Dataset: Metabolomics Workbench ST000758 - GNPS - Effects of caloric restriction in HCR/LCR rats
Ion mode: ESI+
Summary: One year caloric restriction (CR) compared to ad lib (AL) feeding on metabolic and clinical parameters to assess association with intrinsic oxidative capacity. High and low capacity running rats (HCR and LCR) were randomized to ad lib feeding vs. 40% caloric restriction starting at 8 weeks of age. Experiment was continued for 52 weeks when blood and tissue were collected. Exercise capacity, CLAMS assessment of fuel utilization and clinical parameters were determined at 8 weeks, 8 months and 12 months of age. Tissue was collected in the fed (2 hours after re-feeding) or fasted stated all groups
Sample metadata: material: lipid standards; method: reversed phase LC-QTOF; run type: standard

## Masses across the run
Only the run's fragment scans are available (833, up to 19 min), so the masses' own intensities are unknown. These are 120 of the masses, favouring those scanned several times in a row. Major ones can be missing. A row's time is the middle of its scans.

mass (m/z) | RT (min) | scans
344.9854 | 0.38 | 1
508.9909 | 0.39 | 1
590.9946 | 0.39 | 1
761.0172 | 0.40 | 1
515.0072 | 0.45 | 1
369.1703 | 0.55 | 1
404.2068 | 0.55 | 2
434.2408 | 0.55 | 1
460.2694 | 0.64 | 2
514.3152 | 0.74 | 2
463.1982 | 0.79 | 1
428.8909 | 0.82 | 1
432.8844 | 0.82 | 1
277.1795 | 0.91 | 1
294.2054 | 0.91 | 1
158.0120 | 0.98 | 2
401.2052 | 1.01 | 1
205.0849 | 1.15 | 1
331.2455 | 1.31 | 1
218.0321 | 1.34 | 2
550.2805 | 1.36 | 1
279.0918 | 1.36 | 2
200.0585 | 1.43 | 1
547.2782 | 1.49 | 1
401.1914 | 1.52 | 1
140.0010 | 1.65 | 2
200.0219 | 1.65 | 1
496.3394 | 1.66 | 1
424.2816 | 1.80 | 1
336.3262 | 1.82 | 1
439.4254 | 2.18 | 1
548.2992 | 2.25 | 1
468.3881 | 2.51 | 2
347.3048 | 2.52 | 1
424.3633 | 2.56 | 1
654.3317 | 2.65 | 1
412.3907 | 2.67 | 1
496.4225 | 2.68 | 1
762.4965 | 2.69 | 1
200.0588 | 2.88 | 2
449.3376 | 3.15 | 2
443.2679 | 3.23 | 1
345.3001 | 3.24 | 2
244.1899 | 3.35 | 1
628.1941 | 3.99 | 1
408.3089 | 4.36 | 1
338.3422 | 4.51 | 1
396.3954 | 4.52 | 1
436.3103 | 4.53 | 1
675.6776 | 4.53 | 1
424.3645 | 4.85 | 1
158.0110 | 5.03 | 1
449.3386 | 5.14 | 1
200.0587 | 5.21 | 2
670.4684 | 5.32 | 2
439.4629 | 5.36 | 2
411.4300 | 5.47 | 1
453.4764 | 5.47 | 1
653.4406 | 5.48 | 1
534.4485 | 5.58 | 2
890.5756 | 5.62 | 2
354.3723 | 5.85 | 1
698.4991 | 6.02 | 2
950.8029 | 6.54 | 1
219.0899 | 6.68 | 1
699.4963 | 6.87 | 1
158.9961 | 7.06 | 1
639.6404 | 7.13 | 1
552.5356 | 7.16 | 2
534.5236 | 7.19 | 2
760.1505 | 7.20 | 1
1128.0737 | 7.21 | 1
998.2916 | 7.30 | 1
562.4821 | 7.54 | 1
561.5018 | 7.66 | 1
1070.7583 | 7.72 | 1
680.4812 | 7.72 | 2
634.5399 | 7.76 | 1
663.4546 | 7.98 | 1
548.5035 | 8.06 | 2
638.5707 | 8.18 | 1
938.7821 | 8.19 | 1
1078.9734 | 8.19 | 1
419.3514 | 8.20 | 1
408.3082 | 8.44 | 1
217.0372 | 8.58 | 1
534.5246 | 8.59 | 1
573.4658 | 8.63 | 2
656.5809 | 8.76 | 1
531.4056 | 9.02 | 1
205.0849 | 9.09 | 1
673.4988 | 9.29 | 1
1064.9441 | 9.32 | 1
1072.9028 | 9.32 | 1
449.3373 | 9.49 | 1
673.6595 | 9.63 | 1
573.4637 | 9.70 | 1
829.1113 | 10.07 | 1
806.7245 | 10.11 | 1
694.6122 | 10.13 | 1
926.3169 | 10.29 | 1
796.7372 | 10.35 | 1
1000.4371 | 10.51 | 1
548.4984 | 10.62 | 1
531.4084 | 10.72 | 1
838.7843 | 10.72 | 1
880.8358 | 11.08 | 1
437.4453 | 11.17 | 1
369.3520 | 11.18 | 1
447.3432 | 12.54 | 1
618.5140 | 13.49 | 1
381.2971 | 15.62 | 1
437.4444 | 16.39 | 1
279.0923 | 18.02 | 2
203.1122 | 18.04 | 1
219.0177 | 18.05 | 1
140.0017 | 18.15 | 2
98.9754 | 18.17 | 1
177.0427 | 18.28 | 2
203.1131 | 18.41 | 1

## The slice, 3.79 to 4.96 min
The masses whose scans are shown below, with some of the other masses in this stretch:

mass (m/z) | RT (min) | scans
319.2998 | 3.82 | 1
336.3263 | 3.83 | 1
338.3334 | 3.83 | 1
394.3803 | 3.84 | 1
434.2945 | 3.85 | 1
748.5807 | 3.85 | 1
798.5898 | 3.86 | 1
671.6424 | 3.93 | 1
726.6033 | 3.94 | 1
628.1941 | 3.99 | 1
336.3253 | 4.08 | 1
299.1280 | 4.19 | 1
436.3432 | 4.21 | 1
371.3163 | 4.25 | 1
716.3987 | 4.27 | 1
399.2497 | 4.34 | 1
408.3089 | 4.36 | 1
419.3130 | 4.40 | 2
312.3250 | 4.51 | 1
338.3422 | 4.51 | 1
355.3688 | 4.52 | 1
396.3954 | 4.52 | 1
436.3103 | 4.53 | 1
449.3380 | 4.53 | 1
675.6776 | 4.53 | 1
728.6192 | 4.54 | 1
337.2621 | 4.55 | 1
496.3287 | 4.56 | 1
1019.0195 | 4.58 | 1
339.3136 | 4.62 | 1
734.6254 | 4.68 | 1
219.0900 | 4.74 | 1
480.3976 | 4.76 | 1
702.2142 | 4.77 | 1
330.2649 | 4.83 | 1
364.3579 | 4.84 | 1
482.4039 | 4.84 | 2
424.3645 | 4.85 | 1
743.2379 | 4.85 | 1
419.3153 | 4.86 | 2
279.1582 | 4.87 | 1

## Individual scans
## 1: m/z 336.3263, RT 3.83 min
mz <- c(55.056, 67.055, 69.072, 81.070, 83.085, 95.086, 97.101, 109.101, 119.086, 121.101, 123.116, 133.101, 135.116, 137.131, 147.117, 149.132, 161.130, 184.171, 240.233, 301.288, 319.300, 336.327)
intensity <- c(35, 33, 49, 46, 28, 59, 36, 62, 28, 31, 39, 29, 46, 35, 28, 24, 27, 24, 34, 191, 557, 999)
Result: Ion formula C22H42NO+; adduct and structure open. Estimated probability 0.99.
Assigned peaks: m/z 336.327 C22H42NO+ (precursor) | m/z 319.300 C22H39O+ (NH3 lost) | m/z 301.288 C22H37+ (H2O + NH3 lost) | m/z 240.233 C15H30NO+ (C7H12 lost) | m/z 149.132 C11H17+ | m/z 147.117 C11H15+ | m/z 133.101 C10H13+ | m/z 123.116 C9H15+ | m/z 121.101 C9H13+ | m/z 119.086 C9H11+ | m/z 109.101 C8H13+ | m/z 97.101 C7H13+ | m/z 95.086 C7H11+ | m/z 83.085 C6H11+ | m/z 81.070 C6H9+ | m/z 67.055 C5H7+

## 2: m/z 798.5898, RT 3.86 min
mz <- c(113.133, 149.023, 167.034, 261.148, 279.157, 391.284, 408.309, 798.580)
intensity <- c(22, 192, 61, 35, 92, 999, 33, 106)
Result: Best ion formula, uncertain: C45H83NO8P+. What was isolated is the M+2 isotope of that ion. Estimated probability 0.52.

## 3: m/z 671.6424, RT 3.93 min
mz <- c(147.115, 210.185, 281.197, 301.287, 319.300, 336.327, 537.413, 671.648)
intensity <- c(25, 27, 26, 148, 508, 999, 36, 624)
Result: Ion formula C44H83N2O2+; adduct and structure open. Estimated probability 0.98.
Assigned peaks: m/z 671.648 C44H83N2O2+ (precursor) | m/z 336.327 C22H42NO+ | m/z 319.300 C22H39O+ | m/z 301.287 C22H37+

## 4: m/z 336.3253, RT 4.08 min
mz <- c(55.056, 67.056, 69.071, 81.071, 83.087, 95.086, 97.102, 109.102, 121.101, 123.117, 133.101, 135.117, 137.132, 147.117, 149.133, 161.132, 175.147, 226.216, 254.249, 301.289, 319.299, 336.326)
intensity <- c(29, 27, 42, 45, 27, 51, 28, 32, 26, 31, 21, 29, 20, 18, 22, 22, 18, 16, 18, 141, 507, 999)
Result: Ion formula C22H42NO+; adduct and structure open. Estimated probability 0.98.
Assigned peaks: m/z 336.326 C22H42NO+ (precursor) | m/z 319.299 C22H39O+ (NH3 lost) | m/z 301.289 C22H37+ (H2O + NH3 lost) | m/z 161.132 C12H17+ | m/z 149.133 C11H17+ | m/z 137.132 C10H17+ | m/z 135.117 C10H15+ | m/z 133.101 C10H13+ | m/z 123.117 C9H15+ | m/z 121.101 C9H13+ | m/z 109.102 C8H13+ | m/z 97.102 C7H13+ | m/z 95.086 C7H11+ | m/z 81.071 C6H9+

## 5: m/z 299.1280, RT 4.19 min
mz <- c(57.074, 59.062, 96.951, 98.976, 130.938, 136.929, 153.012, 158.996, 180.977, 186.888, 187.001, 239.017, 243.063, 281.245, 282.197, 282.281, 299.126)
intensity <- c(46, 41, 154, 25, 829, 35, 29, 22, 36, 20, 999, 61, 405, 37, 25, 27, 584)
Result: Ion C12H28O2PS2+, likely [M+H]+ of C12H27O2PS2; structure open. Estimated probability 0.75.
Assigned peaks: m/z 299.126 C12H28O2PS2+ (precursor) | m/z 243.063 C8H20O2PS2+ (C4H8 lost) | m/z 187.001 C4H12O2PS2+ | m/z 130.938 H4O2PS2+ | m/z 96.951 H2O2PS+

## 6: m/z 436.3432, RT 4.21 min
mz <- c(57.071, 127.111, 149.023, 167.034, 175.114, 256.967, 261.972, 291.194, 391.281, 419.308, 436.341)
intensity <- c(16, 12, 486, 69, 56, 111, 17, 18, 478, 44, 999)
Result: Best ion formula, uncertain: C26H46NO4+. The call may need more than this one scan.

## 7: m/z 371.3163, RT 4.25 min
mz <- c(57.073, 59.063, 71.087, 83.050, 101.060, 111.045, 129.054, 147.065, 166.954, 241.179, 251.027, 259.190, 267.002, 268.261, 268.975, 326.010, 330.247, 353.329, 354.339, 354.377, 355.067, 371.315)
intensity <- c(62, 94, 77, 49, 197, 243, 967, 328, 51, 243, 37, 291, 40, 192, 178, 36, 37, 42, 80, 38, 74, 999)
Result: [M+H]+ of C22H42O4; best candidate, uncertain: Di(2-ethylhexyl) adipate, CCCCC(CC)COC(=O)CCCCC(=O)OCC(CC)CCCC. A better scan would help confirm this. Estimated probability 0.66.
Possible structures for C22H42O4 [M+H]+ (probability): Di(2-ethylhexyl) adipate, CCCCC(CC)COC(=O)CCCCC(=O)OCC(CC)CCCC (0.66) | bis(2,2,4-trimethylpentyl) hexanedioate, CC(C)CC(C)(C)COC(=O)CCCCC(=O)OCC(C)(C)CC(C)C (0.04) | Dioctyl adipate, CCCCCCCCOC(=O)CCCCC(=O)OCCCCCCCC (0.03) | something else (0.27)
Assigned peaks: m/z 371.315 C22H43O4+ (precursor) | m/z 259.190 C14H27O4+ | m/z 241.179 C14H25O3+ | m/z 147.065 C6H11O4+ | m/z 129.054 C6H9O3+ | m/z 111.045 C6H7O2+ | m/z 101.060 C5H9O2+

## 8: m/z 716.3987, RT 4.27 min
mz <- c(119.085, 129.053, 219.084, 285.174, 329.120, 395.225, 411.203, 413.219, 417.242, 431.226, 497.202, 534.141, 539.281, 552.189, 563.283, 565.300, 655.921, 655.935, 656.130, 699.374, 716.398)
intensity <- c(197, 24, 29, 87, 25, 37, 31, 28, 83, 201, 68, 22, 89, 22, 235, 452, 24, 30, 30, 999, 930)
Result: Losses from the precursor: NH3 to 699.374. By mass alone: 119.085 C9H11+. No confident formula. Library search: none.

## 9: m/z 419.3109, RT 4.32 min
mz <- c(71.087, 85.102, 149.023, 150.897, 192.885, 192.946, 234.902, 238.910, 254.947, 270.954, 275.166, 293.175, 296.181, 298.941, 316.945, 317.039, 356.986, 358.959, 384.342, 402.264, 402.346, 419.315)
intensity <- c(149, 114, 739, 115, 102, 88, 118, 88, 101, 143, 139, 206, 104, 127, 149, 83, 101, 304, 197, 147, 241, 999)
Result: By mass alone: 85.102 C6H13+. No confident formula. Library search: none.

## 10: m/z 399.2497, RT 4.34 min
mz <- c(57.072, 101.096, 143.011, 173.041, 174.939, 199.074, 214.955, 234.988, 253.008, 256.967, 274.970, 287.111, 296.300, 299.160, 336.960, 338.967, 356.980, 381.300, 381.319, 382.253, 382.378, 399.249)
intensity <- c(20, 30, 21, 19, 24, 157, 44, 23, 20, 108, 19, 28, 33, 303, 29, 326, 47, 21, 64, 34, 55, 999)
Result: Ion formula C18H40O7P+; adduct and structure open.

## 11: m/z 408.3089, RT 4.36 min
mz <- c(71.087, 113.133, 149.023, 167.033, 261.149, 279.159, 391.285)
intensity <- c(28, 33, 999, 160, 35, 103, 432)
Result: Ion C24H42NO4+, likely [M+NH4]+ of C24H38O4; structure open. Estimated probability 0.87. Class: Benzene and substituted derivatives.
Assigned peaks: m/z 391.285 C24H39O4+ (NH3 lost) | m/z 279.159 C16H23O4+ | m/z 167.033 C8H7O4+ | m/z 149.023 C8H5O3+

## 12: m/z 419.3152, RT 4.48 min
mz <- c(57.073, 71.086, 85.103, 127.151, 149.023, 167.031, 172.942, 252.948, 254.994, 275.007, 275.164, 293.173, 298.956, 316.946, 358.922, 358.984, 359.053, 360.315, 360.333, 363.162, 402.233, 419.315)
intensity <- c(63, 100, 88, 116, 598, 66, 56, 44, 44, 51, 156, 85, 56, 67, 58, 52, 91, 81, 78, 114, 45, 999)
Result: Ion C26H43O4+, likely [M+H]+ of C26H42O4; structure open. Estimated probability 0.84. Class: Benzene and substituted derivatives.
Possible structures for C26H42O4 [M+H]+ (probability): Diisononyl phthalate, CC(C)CCCCCCOC(=O)c1ccccc1C(=O)OCCCCCCC(C)C (0.26) | Bis(3,5,5-trimethylhexyl) phthalate, CC(CCOC(=O)c1ccccc1C(=O)OCCC(C)CC(C)(C)C)CC(C)(C)C (0.08) | Dinonyl phthalate, CCCCCCCCCOC(=O)c1ccccc1C(=O)OCCCCCCCCC (0.03) | bis(4,5,5-trimethylhexyl) benzene-1,2-dicarboxylate, CC(CCCOC(=O)c1ccccc1C(=O)OCCCC(C)C(C)(C)C)C(C)(C)C (0.03) | something else (0.60)
Assigned peaks: m/z 419.315 C26H43O4+ (precursor) | m/z 275.164 C17H23O3+ | m/z 149.023 C8H5O3+ | m/z 71.086 C5H11+

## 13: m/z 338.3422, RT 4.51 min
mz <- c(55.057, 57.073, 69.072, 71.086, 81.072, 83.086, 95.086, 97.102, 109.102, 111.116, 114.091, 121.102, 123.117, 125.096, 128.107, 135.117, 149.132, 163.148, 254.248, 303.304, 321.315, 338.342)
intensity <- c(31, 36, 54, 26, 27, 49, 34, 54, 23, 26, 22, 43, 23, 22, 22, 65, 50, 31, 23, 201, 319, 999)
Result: Ion formula C22H44NO+; adduct and structure open. Estimated probability 1.00. Class: Fatty Acyls.
Assigned peaks: m/z 338.342 C22H44NO+ (precursor) | m/z 321.315 C22H41O+ (NH3 lost) | m/z 303.304 C22H39+ (H2O + NH3 lost) | m/z 254.248 C16H32NO+ (C6H12 lost) | m/z 163.148 C12H19+ | m/z 149.132 C11H17+ | m/z 135.117 C10H15+ | m/z 128.107 C7H14NO+ | m/z 125.096 C8H13O+ | m/z 123.117 C9H15+ | m/z 121.102 C9H13+ | m/z 114.091 C6H12NO+ | m/z 111.116 C8H15+ | m/z 109.102 C8H13+ | m/z 97.102 C7H13+ | m/z 95.086 C7H11+ | m/z 83.086 C6H11+ | m/z 71.086 C5H11+

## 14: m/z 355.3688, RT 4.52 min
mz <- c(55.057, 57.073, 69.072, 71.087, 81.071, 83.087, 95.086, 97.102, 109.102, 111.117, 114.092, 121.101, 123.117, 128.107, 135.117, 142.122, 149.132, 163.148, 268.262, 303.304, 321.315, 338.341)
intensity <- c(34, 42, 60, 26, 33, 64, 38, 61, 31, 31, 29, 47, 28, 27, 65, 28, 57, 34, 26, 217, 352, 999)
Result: Best ion formula, uncertain: C22H47N2O+. Estimated probability 0.81.
Assigned peaks: m/z 338.341 C22H44NO+ (NH3 lost) | m/z 149.132 C11H17+ | m/z 135.117 C10H15+ | m/z 121.101 C9H13+ | m/z 97.102 C7H13+

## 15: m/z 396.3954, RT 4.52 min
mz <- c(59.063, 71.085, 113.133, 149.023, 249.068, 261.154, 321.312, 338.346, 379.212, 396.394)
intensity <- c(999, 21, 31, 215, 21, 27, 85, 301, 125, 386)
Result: Best ion formula, uncertain: C24H50N3O+. This ion alone may not settle the call. Some main peaks are unassigned, so the spectrum may be mixed.

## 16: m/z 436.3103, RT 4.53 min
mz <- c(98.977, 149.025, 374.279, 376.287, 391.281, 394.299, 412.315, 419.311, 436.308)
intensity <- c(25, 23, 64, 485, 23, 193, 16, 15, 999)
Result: Losses from the precursor: C2H2O to 394.299. Tentative formulas, best first: C22H46NO5S+, score 0.11. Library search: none.

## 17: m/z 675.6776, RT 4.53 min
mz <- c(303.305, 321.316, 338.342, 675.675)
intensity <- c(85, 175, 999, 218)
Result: Ion formula C44H87N2O2+; adduct and structure open. Estimated probability 0.98. Class: Fatty Acyls.
Assigned peaks: m/z 675.675 C44H87N2O2+ (precursor) | m/z 338.342 C22H44NO+ | m/z 321.316 C22H41O+ | m/z 303.305 C22H39+

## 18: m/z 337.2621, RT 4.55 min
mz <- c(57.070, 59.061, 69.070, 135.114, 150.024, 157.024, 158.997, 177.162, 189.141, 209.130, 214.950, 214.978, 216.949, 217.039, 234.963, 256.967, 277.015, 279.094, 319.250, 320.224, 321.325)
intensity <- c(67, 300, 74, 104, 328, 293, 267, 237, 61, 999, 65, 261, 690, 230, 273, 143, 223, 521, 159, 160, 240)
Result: By mass alone: 69.070 C5H9+, 59.061 C2H7N2+, 57.070 C4H9+. No confident formula. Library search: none.

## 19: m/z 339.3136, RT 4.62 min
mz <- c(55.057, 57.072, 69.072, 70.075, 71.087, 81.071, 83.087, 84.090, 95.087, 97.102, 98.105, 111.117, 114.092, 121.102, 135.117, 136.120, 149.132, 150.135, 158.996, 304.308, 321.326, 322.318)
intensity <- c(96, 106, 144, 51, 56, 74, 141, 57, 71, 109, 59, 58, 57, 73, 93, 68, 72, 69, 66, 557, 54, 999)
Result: By mass alone: 135.117 C10H15+, 121.102 C9H13+, 114.092 C6H12NO+, 111.117 C8H15+, 97.102 C7H13+. No confident formula. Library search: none.

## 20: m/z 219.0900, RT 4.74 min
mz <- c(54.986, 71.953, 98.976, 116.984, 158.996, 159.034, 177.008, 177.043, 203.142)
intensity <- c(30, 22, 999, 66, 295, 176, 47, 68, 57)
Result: Reads as metal adduct ion. Estimated probability 0.71.

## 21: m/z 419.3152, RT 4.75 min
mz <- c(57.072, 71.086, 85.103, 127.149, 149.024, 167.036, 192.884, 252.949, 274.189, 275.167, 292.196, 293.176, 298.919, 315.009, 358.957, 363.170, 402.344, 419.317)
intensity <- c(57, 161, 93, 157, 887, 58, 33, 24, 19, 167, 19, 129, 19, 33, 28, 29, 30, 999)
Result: Ion C26H43O4+, likely [M+H]+ of C26H42O4; structure open. A better scan would help confirm this. Estimated probability 0.85.
Assigned peaks: m/z 419.317 C26H43O4+ (precursor) | m/z 293.176 C17H25O4+ | m/z 149.024 C8H5O3+ | m/z 127.149 C9H19+ | m/z 71.086 C5H11+

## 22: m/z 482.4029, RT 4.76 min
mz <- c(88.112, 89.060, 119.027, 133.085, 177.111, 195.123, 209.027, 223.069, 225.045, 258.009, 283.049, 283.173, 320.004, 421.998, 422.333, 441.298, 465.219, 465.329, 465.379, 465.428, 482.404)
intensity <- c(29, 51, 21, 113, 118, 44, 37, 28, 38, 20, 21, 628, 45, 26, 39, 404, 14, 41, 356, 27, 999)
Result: Best ion formula, uncertain: C25H56NO7+.

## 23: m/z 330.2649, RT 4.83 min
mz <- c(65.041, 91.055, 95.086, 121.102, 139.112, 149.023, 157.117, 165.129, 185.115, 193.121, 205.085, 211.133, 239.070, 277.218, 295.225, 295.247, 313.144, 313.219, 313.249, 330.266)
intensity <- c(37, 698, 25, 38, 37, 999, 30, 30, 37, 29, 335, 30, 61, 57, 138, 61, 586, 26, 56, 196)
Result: Ion formula C18H36NO4+; adduct and structure open.

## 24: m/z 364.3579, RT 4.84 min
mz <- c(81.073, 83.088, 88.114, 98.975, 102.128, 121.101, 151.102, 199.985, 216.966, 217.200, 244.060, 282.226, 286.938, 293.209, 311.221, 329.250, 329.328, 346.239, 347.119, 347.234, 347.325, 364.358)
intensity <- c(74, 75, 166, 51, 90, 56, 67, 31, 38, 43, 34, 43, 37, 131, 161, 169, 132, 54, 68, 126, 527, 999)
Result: By mass alone: 121.101 C9H13+, 102.128 C6H16N+. No confident formula. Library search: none.

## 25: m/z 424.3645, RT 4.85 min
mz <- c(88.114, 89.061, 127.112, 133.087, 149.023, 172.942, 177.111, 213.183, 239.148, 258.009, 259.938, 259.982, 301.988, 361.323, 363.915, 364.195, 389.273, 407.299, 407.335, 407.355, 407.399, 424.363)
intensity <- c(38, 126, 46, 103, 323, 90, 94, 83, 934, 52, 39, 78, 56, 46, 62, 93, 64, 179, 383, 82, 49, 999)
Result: [M+NH4]+ of C22H46O6; probably Laureth-5, CCCCCCCCCCCCOCCOCCOCCOCCOCCO or a near isomer. Estimated probability 0.82. Class: Organooxygen compounds.
Assigned peaks: m/z 424.363 C22H50NO6+ (precursor) | m/z 407.335 C22H47O6+ (NH3 lost) | m/z 239.148 C10H23O6+ | m/z 127.112 C8H15O+

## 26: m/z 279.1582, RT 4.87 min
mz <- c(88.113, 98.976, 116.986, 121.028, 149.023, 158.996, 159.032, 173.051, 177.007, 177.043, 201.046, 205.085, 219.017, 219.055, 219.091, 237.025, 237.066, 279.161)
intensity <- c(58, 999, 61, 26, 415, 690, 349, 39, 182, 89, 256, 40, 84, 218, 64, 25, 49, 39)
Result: Likely calcium adduct ion: CaC10H27N2O4+. Estimated probability 0.73.

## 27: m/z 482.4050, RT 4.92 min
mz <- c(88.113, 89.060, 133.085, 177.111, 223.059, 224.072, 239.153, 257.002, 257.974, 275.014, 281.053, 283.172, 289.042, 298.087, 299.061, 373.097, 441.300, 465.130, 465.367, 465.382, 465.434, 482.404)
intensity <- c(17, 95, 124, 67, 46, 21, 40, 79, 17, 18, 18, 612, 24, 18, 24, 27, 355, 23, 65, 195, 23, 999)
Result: Ion formula C25H56NO7+; adduct and structure open. A better scan would help confirm this.

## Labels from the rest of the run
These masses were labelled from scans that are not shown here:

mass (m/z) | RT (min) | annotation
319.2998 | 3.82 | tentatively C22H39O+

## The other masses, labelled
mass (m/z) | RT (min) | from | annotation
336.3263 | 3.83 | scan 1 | C22H42NO+
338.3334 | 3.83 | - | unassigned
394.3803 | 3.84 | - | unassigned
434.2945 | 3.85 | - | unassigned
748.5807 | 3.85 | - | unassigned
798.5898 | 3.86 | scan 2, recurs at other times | perhaps an isotope peak of C45H83NO8P+ (perhaps background, or a peak's tail)
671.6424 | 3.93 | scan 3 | C44H83N2O2+
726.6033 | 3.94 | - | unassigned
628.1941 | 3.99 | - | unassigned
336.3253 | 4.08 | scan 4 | C22H42NO+
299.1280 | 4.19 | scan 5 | probably C12H27O2PS2 [M+H]+
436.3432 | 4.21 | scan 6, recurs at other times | tentatively C26H46NO4+ (perhaps background, or a peak's tail)
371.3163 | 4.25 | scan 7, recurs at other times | tentatively Di(2-ethylhexyl) adipate, C22H42O4 [M+H]+, usually a lab contaminant (perhaps background, or a peak's tail)
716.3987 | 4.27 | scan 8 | unassigned
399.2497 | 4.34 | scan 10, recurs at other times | probably C18H40O7P+ (perhaps background, or a peak's tail)
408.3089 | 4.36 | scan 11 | probably C24H38O4 [M+NH4]+
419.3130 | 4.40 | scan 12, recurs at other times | probably C26H42O4 [M+H]+ (perhaps background, or a peak's tail)
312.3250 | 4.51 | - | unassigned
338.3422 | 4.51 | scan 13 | C22H44NO+
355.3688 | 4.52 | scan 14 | tentatively C22H47N2O+
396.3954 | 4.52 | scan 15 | tentatively C24H50N3O+ (the spectrum may be mixed)
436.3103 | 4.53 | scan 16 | unassigned
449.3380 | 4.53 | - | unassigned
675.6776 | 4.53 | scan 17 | C44H87N2O2+
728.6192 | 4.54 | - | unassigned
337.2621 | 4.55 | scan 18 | unassigned
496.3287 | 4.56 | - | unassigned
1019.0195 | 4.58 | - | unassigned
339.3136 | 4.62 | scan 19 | unassigned
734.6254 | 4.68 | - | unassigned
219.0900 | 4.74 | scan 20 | probably a metal adduct ion
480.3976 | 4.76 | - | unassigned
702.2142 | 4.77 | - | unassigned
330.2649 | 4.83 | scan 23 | probably C18H36NO4+
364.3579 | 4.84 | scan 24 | unassigned
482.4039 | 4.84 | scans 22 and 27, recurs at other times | tentatively C25H56NO7+ (perhaps background, or a peak's tail)
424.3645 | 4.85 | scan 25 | likely Laureth-5 or an isomer, C22H46O6 [M+NH4]+, usually a lab contaminant
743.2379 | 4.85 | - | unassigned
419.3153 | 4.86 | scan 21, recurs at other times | probably C26H42O4 [M+H]+ (perhaps background, or a peak's tail)
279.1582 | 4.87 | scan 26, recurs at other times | probably a calcium adduct ion (perhaps background, or a peak's tail)